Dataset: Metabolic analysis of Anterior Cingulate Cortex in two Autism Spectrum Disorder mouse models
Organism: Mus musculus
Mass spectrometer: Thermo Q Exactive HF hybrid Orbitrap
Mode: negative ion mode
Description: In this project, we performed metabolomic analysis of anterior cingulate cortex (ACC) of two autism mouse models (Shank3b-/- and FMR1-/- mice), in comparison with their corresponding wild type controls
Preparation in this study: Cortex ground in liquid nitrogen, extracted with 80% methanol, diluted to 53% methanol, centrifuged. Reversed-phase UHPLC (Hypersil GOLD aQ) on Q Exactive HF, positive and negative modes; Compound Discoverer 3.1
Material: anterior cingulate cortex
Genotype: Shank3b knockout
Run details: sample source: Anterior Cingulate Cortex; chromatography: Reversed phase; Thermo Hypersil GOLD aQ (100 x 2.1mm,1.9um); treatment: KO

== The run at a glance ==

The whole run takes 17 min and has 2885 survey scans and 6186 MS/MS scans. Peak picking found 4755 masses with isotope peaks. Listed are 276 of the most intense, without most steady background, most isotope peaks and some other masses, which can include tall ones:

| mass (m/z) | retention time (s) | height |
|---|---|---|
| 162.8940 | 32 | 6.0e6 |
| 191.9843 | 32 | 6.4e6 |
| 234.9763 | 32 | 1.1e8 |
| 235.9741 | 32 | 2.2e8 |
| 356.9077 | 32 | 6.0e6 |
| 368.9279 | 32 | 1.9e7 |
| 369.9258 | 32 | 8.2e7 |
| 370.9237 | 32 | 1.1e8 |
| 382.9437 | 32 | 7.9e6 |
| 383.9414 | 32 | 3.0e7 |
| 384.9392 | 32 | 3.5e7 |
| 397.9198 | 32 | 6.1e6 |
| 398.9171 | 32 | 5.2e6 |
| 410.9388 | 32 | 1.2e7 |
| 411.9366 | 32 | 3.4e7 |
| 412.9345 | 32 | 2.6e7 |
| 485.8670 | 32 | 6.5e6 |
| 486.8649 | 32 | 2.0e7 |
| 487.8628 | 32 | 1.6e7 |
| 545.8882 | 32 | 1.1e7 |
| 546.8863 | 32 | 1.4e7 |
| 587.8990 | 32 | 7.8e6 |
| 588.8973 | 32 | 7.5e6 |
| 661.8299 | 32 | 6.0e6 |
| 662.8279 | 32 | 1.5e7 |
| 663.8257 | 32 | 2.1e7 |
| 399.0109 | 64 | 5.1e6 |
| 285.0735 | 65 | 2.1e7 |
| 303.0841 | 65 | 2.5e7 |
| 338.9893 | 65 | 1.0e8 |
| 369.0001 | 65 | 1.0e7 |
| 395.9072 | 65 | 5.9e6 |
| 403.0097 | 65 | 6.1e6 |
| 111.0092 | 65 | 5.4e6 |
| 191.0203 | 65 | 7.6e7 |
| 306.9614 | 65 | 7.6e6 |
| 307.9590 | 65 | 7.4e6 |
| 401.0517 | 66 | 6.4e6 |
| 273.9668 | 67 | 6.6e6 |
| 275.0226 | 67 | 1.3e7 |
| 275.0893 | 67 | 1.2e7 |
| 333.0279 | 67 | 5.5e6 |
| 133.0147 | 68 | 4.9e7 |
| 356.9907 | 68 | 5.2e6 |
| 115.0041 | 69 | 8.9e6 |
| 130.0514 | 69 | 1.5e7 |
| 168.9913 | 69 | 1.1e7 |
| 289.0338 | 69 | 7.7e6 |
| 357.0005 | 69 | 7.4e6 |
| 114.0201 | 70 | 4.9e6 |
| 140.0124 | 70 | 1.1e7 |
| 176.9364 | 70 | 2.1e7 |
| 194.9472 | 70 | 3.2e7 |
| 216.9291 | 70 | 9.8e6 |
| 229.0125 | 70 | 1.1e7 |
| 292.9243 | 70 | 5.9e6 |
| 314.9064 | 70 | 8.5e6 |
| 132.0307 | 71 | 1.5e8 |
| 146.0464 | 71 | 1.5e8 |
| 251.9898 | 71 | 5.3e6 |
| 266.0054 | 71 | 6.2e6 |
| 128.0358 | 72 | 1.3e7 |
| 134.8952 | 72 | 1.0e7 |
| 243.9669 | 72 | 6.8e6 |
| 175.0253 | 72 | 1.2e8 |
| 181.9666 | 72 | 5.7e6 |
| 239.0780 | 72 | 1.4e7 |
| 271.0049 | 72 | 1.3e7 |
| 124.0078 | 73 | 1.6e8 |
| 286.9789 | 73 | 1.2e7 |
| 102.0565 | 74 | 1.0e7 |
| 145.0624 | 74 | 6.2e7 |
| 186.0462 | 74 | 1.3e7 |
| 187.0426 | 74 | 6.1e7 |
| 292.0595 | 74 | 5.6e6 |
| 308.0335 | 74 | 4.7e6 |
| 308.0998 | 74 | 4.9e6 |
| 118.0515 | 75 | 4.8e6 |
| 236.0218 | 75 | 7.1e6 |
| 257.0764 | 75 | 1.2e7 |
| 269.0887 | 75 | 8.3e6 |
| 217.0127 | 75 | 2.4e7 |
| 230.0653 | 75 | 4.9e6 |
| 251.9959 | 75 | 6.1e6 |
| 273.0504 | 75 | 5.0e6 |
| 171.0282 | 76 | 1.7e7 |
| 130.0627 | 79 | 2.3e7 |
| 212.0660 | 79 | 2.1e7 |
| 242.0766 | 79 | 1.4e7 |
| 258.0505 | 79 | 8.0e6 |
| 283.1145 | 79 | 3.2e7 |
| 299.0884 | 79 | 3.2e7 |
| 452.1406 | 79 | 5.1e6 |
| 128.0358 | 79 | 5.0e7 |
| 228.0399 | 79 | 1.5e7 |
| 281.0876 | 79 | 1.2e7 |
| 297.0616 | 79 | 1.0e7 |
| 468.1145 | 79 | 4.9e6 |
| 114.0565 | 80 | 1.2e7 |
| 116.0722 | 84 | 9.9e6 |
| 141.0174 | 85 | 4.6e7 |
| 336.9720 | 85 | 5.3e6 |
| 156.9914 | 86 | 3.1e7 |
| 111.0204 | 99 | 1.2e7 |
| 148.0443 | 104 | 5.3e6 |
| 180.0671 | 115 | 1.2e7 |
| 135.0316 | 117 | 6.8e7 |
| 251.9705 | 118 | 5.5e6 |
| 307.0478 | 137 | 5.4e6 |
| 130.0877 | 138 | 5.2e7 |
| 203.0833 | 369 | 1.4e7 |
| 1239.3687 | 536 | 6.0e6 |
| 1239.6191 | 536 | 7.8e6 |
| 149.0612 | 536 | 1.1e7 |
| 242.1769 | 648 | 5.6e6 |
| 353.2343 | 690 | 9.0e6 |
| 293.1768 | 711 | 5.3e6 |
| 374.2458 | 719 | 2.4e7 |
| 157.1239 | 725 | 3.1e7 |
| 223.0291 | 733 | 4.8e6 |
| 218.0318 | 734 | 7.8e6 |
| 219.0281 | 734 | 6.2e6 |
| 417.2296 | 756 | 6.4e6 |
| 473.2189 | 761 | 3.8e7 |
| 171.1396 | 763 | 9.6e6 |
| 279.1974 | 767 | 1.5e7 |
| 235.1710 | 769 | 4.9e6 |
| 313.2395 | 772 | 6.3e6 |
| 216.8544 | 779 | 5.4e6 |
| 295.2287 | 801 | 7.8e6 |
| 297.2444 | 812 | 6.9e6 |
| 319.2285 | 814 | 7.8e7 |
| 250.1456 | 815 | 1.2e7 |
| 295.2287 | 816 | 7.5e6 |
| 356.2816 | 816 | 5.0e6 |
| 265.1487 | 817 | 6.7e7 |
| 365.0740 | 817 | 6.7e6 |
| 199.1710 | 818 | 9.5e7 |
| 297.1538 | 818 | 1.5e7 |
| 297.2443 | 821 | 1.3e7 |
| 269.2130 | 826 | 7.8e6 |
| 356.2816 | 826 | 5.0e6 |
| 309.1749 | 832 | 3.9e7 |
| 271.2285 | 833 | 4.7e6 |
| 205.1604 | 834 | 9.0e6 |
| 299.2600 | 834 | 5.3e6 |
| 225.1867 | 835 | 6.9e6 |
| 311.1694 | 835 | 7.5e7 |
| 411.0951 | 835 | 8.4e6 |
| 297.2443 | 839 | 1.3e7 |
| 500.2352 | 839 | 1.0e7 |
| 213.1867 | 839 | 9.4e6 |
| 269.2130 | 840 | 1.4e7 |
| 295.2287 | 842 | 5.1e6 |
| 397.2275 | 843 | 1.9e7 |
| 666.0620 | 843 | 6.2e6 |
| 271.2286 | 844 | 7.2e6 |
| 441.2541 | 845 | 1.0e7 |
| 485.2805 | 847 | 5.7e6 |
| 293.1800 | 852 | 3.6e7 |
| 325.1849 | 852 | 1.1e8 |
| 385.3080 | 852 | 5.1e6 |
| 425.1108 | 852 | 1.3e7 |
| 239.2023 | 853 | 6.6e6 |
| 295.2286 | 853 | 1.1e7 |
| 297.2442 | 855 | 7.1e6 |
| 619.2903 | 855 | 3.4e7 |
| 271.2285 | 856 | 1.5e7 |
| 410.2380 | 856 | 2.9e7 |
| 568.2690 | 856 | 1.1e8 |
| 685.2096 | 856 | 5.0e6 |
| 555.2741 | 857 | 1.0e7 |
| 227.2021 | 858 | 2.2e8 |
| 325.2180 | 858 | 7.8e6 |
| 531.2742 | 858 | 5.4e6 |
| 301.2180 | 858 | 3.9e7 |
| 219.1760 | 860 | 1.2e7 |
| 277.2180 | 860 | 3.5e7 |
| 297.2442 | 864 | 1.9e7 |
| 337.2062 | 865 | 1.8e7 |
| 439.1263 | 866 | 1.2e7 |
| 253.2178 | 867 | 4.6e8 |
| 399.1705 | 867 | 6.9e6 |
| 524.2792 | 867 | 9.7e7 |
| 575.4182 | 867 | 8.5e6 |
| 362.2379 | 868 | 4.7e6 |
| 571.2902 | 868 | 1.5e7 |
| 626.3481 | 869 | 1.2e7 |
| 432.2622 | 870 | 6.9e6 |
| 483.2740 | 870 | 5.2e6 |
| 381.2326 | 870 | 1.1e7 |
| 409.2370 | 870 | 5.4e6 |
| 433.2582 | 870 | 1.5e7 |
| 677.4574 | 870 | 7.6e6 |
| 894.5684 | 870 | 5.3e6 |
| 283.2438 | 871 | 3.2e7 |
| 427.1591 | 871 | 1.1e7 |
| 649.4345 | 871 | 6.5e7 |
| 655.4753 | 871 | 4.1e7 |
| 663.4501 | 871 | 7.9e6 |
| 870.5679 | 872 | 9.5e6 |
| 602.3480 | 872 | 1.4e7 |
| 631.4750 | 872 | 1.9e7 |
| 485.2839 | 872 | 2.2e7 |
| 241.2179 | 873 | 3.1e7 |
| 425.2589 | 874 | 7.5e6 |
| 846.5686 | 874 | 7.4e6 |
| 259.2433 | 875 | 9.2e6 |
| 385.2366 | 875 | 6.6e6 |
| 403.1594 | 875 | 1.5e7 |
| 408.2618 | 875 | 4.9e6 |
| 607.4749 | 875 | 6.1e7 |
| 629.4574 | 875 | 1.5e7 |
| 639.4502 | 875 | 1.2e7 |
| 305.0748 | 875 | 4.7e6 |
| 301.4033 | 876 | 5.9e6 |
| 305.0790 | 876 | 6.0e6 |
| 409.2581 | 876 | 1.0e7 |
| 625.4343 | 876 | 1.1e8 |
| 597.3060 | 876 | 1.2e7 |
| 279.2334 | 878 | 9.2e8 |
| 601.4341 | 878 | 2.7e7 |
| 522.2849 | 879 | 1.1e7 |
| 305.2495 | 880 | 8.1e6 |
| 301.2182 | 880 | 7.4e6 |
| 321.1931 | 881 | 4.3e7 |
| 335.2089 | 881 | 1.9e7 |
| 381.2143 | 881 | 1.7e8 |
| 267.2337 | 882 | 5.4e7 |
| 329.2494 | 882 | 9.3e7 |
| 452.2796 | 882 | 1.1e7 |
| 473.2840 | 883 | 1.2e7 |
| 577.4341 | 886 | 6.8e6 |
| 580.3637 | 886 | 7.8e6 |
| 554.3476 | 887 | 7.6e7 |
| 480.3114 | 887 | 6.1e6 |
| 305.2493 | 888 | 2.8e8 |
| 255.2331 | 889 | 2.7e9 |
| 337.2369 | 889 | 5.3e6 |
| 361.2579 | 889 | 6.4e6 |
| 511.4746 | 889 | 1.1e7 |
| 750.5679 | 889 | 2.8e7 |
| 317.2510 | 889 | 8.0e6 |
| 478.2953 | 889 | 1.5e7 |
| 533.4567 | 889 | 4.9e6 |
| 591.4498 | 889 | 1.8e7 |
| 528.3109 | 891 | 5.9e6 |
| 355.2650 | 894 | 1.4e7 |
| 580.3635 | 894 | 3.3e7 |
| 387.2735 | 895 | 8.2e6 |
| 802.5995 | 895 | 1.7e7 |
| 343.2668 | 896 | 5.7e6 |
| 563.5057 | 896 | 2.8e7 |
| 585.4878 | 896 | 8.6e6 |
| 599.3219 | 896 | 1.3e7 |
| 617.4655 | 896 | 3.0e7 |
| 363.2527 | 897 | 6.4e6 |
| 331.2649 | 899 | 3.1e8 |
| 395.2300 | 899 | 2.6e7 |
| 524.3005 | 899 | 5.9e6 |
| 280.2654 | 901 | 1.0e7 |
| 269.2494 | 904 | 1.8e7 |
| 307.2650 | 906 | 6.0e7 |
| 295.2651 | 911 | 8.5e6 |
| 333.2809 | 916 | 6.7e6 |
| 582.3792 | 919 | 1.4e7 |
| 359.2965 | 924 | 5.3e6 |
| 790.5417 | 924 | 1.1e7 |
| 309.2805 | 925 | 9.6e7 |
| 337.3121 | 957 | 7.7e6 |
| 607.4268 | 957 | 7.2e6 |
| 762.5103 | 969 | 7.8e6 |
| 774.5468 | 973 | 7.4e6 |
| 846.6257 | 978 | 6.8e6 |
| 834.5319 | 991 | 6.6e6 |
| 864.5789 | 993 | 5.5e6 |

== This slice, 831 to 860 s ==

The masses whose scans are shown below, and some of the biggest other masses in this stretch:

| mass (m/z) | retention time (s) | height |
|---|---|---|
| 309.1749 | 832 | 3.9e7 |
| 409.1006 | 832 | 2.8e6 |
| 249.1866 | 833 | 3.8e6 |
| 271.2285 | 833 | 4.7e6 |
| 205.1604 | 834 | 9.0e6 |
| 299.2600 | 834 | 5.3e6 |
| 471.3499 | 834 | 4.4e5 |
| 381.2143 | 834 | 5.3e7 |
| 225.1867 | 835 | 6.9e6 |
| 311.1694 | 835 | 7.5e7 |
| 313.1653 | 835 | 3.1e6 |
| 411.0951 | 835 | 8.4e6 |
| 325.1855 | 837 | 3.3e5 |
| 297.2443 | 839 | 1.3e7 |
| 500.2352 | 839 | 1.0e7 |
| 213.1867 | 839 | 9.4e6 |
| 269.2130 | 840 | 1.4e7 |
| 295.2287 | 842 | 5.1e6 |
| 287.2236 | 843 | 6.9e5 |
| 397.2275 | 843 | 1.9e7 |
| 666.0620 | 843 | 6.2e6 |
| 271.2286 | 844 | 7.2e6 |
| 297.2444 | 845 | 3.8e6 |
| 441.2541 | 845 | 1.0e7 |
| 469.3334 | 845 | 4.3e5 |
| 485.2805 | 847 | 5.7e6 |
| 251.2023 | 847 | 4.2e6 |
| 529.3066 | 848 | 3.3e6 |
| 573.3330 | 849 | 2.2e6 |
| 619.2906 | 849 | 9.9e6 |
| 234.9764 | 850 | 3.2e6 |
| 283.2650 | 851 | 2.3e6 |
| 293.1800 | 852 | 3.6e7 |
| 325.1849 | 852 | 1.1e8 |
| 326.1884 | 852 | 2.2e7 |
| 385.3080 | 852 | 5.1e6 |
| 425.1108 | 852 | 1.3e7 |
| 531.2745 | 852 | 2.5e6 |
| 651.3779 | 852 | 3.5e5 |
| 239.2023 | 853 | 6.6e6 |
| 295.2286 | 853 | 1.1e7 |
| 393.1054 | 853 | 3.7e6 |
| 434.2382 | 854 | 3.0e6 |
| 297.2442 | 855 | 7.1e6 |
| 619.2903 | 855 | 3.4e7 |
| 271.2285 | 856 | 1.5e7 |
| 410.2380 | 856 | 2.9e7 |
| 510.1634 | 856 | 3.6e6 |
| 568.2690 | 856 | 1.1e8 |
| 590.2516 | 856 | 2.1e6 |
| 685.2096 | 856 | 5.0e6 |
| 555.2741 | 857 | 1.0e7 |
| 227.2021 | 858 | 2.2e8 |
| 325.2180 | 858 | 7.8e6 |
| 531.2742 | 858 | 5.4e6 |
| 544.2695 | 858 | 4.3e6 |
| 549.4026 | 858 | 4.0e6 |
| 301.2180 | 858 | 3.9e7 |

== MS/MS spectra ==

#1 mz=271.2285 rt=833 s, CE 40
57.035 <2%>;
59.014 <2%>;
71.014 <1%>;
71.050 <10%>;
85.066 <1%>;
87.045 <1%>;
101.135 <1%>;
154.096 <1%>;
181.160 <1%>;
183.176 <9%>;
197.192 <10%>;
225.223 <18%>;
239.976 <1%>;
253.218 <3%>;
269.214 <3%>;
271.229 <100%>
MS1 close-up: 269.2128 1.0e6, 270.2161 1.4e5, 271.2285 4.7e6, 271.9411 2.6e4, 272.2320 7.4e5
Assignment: The ion is C16H31O3-. Likely class: Fatty Acyls.
Fragment ions: 57.035 C3H5O-; 59.014 C2H3O2-; 71.050 C4H7O-; 85.066 C5H9O- (C11H22O2 lost); 181.160 C12H21O- (C4H10O2 lost); 183.176 C12H23O- (C4H8O2 lost); 197.192 C13H25O- (C3H6O2 lost); 225.223 C15H29O- (CH2O2 lost); 253.218 C16H29O2- (H2O lost); 271.229 precursor

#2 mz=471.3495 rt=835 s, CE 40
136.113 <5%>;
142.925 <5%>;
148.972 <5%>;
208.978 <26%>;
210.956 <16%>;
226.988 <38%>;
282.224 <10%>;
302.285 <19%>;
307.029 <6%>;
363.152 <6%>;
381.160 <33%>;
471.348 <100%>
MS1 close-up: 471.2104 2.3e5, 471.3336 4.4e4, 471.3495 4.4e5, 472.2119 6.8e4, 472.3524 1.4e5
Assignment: Ion formula probably C30H47O4-.

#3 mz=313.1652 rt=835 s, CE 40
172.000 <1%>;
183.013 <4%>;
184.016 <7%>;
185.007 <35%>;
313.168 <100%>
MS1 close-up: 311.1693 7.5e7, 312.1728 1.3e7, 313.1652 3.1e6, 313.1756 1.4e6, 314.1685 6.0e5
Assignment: Ion formula probably C17H27O3S-. The selected precursor is its M+2 isotope peak.

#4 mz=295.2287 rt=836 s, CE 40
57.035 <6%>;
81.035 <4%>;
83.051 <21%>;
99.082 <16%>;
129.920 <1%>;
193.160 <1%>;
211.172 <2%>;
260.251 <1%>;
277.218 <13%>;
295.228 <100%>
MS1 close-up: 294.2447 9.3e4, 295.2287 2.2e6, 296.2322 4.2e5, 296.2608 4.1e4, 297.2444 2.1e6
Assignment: Tentatively the lipid FA 18:2;O (C18H32O3, [M-H]-).
Fragment ions: 57.035 C3H5O-; 81.035 C5H5O-; 83.051 C5H7O-; 99.082 C6H11O- (C12H20O2 lost); 193.160 C13H21O- (C5H10O2 lost); 211.172 C13H23O2- (C5H8O lost); 277.218 C18H29O2- (H2O lost); 295.228 precursor

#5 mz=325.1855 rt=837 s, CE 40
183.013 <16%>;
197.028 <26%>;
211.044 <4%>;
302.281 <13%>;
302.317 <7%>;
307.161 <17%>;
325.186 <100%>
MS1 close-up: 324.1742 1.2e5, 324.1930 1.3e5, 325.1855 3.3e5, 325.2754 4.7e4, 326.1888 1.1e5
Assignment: C18H29O3S-; most likely C18H30O3S as [M-H]-. No structure assigned. Likely class: Benzene and substituted derivatives.
Fragment ions: 183.013 C8H7O3S- (C10H22 lost); 197.028 C9H9O3S- (C9H20 lost); 211.044 C10H11O3S- (C8H18 lost); 325.186 precursor
Structure candidates for C18H30O3S [M-H]-, most likely first: 7% 4-dodecan-3-ylbenzenesulfonic acid, CCCCCCCCCC(CC)c1ccc(S(=O)(=O)O)cc1; 3% 4-dodecan-4-ylbenzenesulfonic acid, CCCCCCCCC(CCC)c1ccc(S(=O)(=O)O)cc1; 90% none of these

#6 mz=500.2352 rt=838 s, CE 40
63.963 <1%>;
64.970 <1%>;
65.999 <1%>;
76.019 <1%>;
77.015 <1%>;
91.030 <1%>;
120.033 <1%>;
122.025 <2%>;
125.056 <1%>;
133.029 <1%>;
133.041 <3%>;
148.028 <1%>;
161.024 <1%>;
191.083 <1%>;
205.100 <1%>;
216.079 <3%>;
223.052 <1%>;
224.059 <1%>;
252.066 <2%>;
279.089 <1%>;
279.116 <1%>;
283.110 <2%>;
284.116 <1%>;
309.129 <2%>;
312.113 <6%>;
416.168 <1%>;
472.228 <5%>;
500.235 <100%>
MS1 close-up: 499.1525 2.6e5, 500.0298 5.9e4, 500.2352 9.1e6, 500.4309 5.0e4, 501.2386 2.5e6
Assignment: Tentatively CCCCC(CC)CNS(=O)(=O)c1ccc(N=Nc2c(C)c(C#N)c(O)n(CCCC)c2=O)cc1 or a related isomer (C25H35N5O4S, [M-H]-). Likely class: Pyridines and derivatives.
Fragment ions: 64.970 HO2S-; 65.999 C3NO-; 77.015 C4HN2-; 91.030 C5H3N2-; 120.033 C6H4N2O-•; 122.025 C6H4NO2-; 133.041 C7H5N2O-; 148.028 C7H4N2O2-•; 191.083 C10H11N2O2-; 252.066 C13H8N4O2-•; 279.089 C15H11N4O2-; 279.116 C12H17N5OS-•; 283.110 C16H15N2O3-; 312.113 C17H16N2O4-•; 416.168 C24H24N4OS-•; 500.235 precursor
Structure candidates for C25H35N5O4S [M-H]-, most likely first: 39% CCCCC(CC)CNS(=O)(=O)c1ccc(N=Nc2c(C)c(C#N)c(O)n(CCCC)c2=O)cc1; 61% none of these

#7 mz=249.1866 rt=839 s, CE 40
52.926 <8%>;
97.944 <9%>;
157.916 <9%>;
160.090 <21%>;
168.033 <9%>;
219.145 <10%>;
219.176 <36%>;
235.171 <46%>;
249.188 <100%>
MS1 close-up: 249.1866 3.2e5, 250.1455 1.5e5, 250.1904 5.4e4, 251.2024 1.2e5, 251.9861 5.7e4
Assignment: C16H25O2-; most likely C16H26O2 as [M-H]-. No structure assigned. Likely class: Benzene and substituted derivatives.
Fragment ions: 160.090 C11H12O-•; 219.176 C15H23O- (CH2O lost); 235.171 C15H23O2- (CH2 lost); 249.188 precursor
Structure candidates for C16H26O2 [M-H]-, most likely first: 23% 2,6-ditert-butyl-4-(methoxymethyl)phenol, COCc1cc(C(C)(C)C)c(O)c(C(C)(C)C)c1; 6% 4-(methoxymethyl)-2,6-bis(2-methylpropyl)phenol, COCc1cc(CC(C)C)c(O)c(CC(C)C)c1; 6% Cc1cc(C(C)(C)CC(C)(C)C)cc(CO)c1O; 4% 2,6-di(butan-2-yl)-4-(methoxymethyl)phenol, CCC(C)c1cc(COC)cc(C(C)CC)c1O; 61% none of these

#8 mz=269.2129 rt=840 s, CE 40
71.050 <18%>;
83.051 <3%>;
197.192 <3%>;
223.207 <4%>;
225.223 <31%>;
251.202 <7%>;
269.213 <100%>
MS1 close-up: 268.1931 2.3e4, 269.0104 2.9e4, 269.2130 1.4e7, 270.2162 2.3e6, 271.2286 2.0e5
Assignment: The ion is C16H29O3-. Likely class: Fatty Acyls.
Fragment ions: 71.050 C4H7O- (C12H22O2 lost); 83.051 C5H7O- (C11H22O2 lost); 197.192 C13H25O- (C3H4O2 lost); 223.207 C15H27O- (CH2O2 lost); 225.223 C15H29O- (CO2 lost); 251.202 C16H27O2- (H2O lost); 269.213 precursor

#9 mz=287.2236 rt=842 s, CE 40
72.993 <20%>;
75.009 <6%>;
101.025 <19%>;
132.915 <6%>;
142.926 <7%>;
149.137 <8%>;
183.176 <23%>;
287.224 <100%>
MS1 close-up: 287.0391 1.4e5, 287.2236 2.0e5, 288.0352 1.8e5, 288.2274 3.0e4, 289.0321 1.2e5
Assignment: The ion is C16H31O4-.
Fragment ions: 72.993 C2HO3-; 75.009 C2H3O3-; 101.025 C4H5O3- (C12H26O lost); 183.176 C12H23O- (C4H8O3 lost); 287.224 precursor

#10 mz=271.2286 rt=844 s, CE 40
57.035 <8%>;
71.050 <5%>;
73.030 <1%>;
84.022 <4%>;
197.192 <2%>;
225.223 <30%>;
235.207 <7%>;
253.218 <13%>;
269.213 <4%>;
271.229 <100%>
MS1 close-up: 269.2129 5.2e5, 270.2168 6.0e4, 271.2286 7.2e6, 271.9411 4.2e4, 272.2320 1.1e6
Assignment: The ion is C16H31O3-. Likely class: Fatty Acyls.
Fragment ions: 57.035 C3H5O-; 71.050 C4H7O-; 197.192 C13H25O- (C3H6O2 lost); 225.223 C15H29O- (CH2O2 lost); 235.207 C16H27O- (2 H2O lost); 253.218 C16H29O2- (H2O lost); 271.229 precursor

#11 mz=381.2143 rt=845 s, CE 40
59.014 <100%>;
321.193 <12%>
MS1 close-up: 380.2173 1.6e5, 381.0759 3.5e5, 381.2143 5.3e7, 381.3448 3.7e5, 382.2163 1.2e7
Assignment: Formula only (level 4): ion C17H33O9-; adduct uncertain.
Fragment ions: 59.014 C2H3O2-; 321.193 C15H29O7- (C2H4O2 lost)

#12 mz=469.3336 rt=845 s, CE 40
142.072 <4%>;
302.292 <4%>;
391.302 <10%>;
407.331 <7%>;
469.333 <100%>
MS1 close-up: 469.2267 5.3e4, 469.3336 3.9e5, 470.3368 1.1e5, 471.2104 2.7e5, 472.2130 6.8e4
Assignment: The ion is C30H45O4-.

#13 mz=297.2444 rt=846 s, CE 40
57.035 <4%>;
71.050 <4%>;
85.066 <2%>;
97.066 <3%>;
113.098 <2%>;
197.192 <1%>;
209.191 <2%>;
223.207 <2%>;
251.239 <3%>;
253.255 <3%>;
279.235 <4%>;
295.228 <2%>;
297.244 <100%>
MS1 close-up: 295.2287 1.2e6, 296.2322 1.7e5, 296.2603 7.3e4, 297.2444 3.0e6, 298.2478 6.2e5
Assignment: The ion is C18H33O3-.
Fragment ions: 57.035 C3H5O-; 71.050 C4H7O-; 85.066 C5H9O-; 97.066 C6H9O-; 113.098 C7H13O- (C11H20O2 lost); 197.192 C13H25O- (C5H8O2 lost); 209.191 C14H25O- (C4H8O2 lost); 223.207 C15H27O- (C3H6O2 lost); 251.239 C17H31O- (CH2O2 lost); 253.255 C17H33O- (CO2 lost); 279.235 C18H31O2- (H2O lost); 297.244 precursor

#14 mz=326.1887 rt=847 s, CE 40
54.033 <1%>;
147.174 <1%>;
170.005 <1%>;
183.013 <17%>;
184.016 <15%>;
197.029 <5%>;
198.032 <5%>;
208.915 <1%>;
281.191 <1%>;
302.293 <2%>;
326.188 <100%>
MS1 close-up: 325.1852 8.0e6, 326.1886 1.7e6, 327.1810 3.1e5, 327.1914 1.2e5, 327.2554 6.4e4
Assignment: C18H29O3S-; most likely C18H30O3S as [M-H]-. No structure assigned. Likely class: Benzene and substituted derivatives. The selected precursor is its M+1 isotope peak.

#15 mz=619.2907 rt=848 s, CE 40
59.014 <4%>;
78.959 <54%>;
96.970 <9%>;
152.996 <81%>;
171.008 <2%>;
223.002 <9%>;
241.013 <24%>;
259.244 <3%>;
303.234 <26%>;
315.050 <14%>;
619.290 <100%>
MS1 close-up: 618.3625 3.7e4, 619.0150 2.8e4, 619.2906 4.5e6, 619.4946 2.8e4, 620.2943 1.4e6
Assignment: LPI 20:4, C29H49O12P, [M-H]-; lysophosphatidylinositol by its class-specific fragments. The chain is known only by its carbons and double bonds.
Fragment ions: 59.014 C2H3O2-; 78.959 O3P-; 96.970 H2O4P-; 152.996 C3H6O5P-; 223.002 C6H8O7P-; 241.013 C6H10O8P-; 259.244 C19H31-; 303.234 C20H31O2-; 315.050 C9H16O10P-; 619.290 precursor

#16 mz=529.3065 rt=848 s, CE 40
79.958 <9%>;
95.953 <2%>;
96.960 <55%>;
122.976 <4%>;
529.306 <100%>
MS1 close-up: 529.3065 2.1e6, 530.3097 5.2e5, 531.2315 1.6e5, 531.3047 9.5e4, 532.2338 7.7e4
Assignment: C24H49O10S-; most likely C24H50O10S as [M-H]-. No structure assigned. Likely class: Organic sulfuric acids and derivatives.
Fragment ions: 96.960 HO4S-; 122.976 C2H3O4S-; 529.306 precursor
Structure candidates for C24H50O10S [M-H]-, most likely first: 48% CCCCCCCCCCCCOCCOCCOCCOCCOCCOCCOS(=O)(=O)O; 52% none of these

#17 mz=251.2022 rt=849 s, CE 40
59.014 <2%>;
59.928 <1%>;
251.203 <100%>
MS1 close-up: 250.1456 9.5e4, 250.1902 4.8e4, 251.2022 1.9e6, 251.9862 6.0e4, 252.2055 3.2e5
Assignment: The ion is C16H27O2-. Another ion of the same compound would help confirm this.
Fragment ions: 59.014 C2H3O2- (C14H24 lost); 251.203 precursor

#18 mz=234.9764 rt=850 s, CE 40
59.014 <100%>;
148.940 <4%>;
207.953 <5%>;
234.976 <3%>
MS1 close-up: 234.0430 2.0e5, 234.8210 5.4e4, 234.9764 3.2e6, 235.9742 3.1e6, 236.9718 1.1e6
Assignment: Formula candidates: C6H4ClN2O6- 0.10.

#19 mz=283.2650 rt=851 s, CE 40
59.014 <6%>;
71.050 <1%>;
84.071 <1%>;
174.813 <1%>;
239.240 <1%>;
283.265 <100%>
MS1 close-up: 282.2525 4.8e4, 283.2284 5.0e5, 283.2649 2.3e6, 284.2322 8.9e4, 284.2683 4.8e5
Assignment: The ion is C18H35O2-. Possibly formed in the source.
Fragment ions: 59.014 C2H3O2-; 71.050 C4H7O-; 239.240 C16H31O- (C2H4O lost); 283.265 precursor

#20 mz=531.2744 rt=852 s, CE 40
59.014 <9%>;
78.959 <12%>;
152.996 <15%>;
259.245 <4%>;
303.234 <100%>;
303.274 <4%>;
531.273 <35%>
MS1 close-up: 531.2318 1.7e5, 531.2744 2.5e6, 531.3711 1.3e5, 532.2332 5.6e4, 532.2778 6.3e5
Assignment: Tentatively the lipid LPG 20:4 (C26H45O9P, [M-H]-).
Fragment ions: 59.014 C2H3O2-; 78.959 O3P-; 152.996 C3H6O5P-; 303.234 C20H31O2-; 531.273 precursor

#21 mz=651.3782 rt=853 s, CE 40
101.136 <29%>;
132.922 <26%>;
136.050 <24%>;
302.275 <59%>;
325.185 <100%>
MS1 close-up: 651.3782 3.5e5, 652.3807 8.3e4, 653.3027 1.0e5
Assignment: The ion is C36H59O6S2-. Another ion of the same compound would help confirm this. Some main peaks are unassigned, so the spectrum may be mixed.

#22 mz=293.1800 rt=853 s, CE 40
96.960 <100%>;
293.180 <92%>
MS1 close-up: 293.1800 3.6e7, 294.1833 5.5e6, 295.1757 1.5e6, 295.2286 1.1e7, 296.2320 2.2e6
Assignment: C14H29O4S-; most likely C14H30O4S as [M-H]-. No structure assigned. Likely class: Organic sulfuric acids and derivatives.
Fragment ions: 96.960 HO4S- (C14H28 lost); 293.180 precursor

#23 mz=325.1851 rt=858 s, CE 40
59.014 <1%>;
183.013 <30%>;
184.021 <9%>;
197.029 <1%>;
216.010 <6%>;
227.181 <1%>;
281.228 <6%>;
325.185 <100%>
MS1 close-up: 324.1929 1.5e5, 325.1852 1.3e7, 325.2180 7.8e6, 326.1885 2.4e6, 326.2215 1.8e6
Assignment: C18H29O3S-; most likely C18H30O3S as [M-H]-. No structure assigned. Likely class: Benzene and substituted derivatives.
Fragment ions: 59.014 C2H3O2-; 183.013 C8H7O3S- (C10H22 lost); 184.021 C8H8O3S-•; 325.185 precursor
Structure candidates for C18H30O3S [M-H]-, most likely first: 10% 4-dodecan-3-ylbenzenesulfonic acid, CCCCCCCCCC(CC)c1ccc(S(=O)(=O)O)cc1; 8% 4-dodecan-2-ylbenzenesulfonic acid, CCCCCCCCCCC(C)c1ccc(S(=O)(=O)O)cc1; 4% 4-dodecan-5-ylbenzenesulfonic acid, CCCCCCCC(CCCC)c1ccc(S(=O)(=O)O)cc1; 4% 4-dodecan-4-ylbenzenesulfonic acid, CCCCCCCCC(CCC)c1ccc(S(=O)(=O)O)cc1; 3% 4-dodecan-6-ylbenzenesulfonic acid, CCCCCCC(CCCCC)c1ccc(S(=O)(=O)O)cc1; 71% none of these

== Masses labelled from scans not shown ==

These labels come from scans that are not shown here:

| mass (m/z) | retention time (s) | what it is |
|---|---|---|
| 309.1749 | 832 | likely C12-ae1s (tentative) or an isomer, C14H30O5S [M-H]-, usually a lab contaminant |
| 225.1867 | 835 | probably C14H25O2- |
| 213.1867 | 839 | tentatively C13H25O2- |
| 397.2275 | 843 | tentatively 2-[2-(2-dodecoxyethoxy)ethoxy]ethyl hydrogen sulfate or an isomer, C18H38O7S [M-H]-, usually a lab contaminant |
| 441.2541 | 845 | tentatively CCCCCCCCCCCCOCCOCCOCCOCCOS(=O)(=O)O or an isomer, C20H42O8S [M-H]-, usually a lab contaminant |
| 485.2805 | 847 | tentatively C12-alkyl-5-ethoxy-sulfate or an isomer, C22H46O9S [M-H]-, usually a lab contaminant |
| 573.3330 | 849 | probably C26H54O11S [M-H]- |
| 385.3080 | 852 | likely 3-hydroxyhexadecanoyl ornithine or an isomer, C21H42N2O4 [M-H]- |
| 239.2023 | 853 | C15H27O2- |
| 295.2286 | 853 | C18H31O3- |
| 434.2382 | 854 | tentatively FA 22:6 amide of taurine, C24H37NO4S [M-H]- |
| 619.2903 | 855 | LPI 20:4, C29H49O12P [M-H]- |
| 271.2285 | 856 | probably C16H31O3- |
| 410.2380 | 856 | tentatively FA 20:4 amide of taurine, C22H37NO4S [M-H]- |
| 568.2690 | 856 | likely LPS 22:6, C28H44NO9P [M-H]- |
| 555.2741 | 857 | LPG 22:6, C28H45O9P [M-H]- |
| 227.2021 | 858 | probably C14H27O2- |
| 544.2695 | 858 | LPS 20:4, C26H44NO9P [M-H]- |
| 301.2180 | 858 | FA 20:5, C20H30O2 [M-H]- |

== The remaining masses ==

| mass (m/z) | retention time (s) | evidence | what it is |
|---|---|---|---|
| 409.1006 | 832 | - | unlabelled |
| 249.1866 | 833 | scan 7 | probably C16H26O2 [M-H]- |
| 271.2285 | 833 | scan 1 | C16H31O3- |
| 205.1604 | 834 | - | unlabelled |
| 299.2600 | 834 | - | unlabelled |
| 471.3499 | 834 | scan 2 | tentatively C30H47O4- |
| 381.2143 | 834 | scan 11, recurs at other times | C17H33O9- (perhaps background, or a peak's tail) |
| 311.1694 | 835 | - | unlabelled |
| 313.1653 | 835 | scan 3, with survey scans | probably an isotope peak of 311.1694 |
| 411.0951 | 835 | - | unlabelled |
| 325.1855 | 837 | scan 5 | probably C18H30O3S [M-H]- |
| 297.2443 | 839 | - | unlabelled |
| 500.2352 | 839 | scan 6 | tentatively CCCCC(CC)CNS(=O)(=O)c1ccc(N=Nc2c(C)c(C#N)c(O)n(CCCC)c2=O)cc1 or an isomer, C25H35N5O4S [M-H]- |
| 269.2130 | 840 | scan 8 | C16H29O3- |
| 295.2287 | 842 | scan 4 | tentatively FA 18:2;O, C18H32O3 [M-H]- |
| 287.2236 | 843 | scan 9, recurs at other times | C16H31O4- (perhaps background, or a peak's tail) |
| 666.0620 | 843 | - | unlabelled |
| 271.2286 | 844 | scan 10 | C16H31O3- |
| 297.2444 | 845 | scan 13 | C18H33O3- |
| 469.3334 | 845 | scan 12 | probably C30H45O4- |
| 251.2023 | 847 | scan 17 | probably C16H27O2- |
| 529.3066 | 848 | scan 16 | probably C24H50O10S [M-H]- |
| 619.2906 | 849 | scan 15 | LPI 20:4, C29H49O12P [M-H]- |
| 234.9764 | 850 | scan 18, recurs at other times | unlabelled (perhaps background, or a peak's tail) |
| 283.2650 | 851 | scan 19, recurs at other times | C18H35O2- (perhaps background, or a peak's tail) |
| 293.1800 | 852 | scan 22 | probably C14H30O4S [M-H]- |
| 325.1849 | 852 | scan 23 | probably C18H30O3S [M-H]- |
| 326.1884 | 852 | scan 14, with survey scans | probably an isotope peak of 325.1849 |
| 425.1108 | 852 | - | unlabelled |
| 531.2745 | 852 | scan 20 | tentatively LPG 20:4, C26H45O9P [M-H]- |
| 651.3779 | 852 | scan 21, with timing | probably [2M-H]- of the molecule that gives 325.1849 (C18H30O3S) |
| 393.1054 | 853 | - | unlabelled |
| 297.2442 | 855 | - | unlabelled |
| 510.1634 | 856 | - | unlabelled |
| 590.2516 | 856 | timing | probably [M+Na-2H]- of the molecule that gives 568.2690 (likely LPS 22:6) |
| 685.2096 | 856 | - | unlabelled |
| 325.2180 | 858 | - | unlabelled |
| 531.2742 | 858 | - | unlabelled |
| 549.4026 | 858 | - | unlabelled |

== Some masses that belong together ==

- At 852 s, 2 masses probably come from one molecule, C18H30O3S: 325.1849 [M-H]- and 651.3779 [2M-H]-.
- At 856 s, 2 masses probably come from one molecule, likely LPS 22:6 (C28H44NO9P): 568.2690 [M-H]- and 590.2516 [M+Na-2H]-.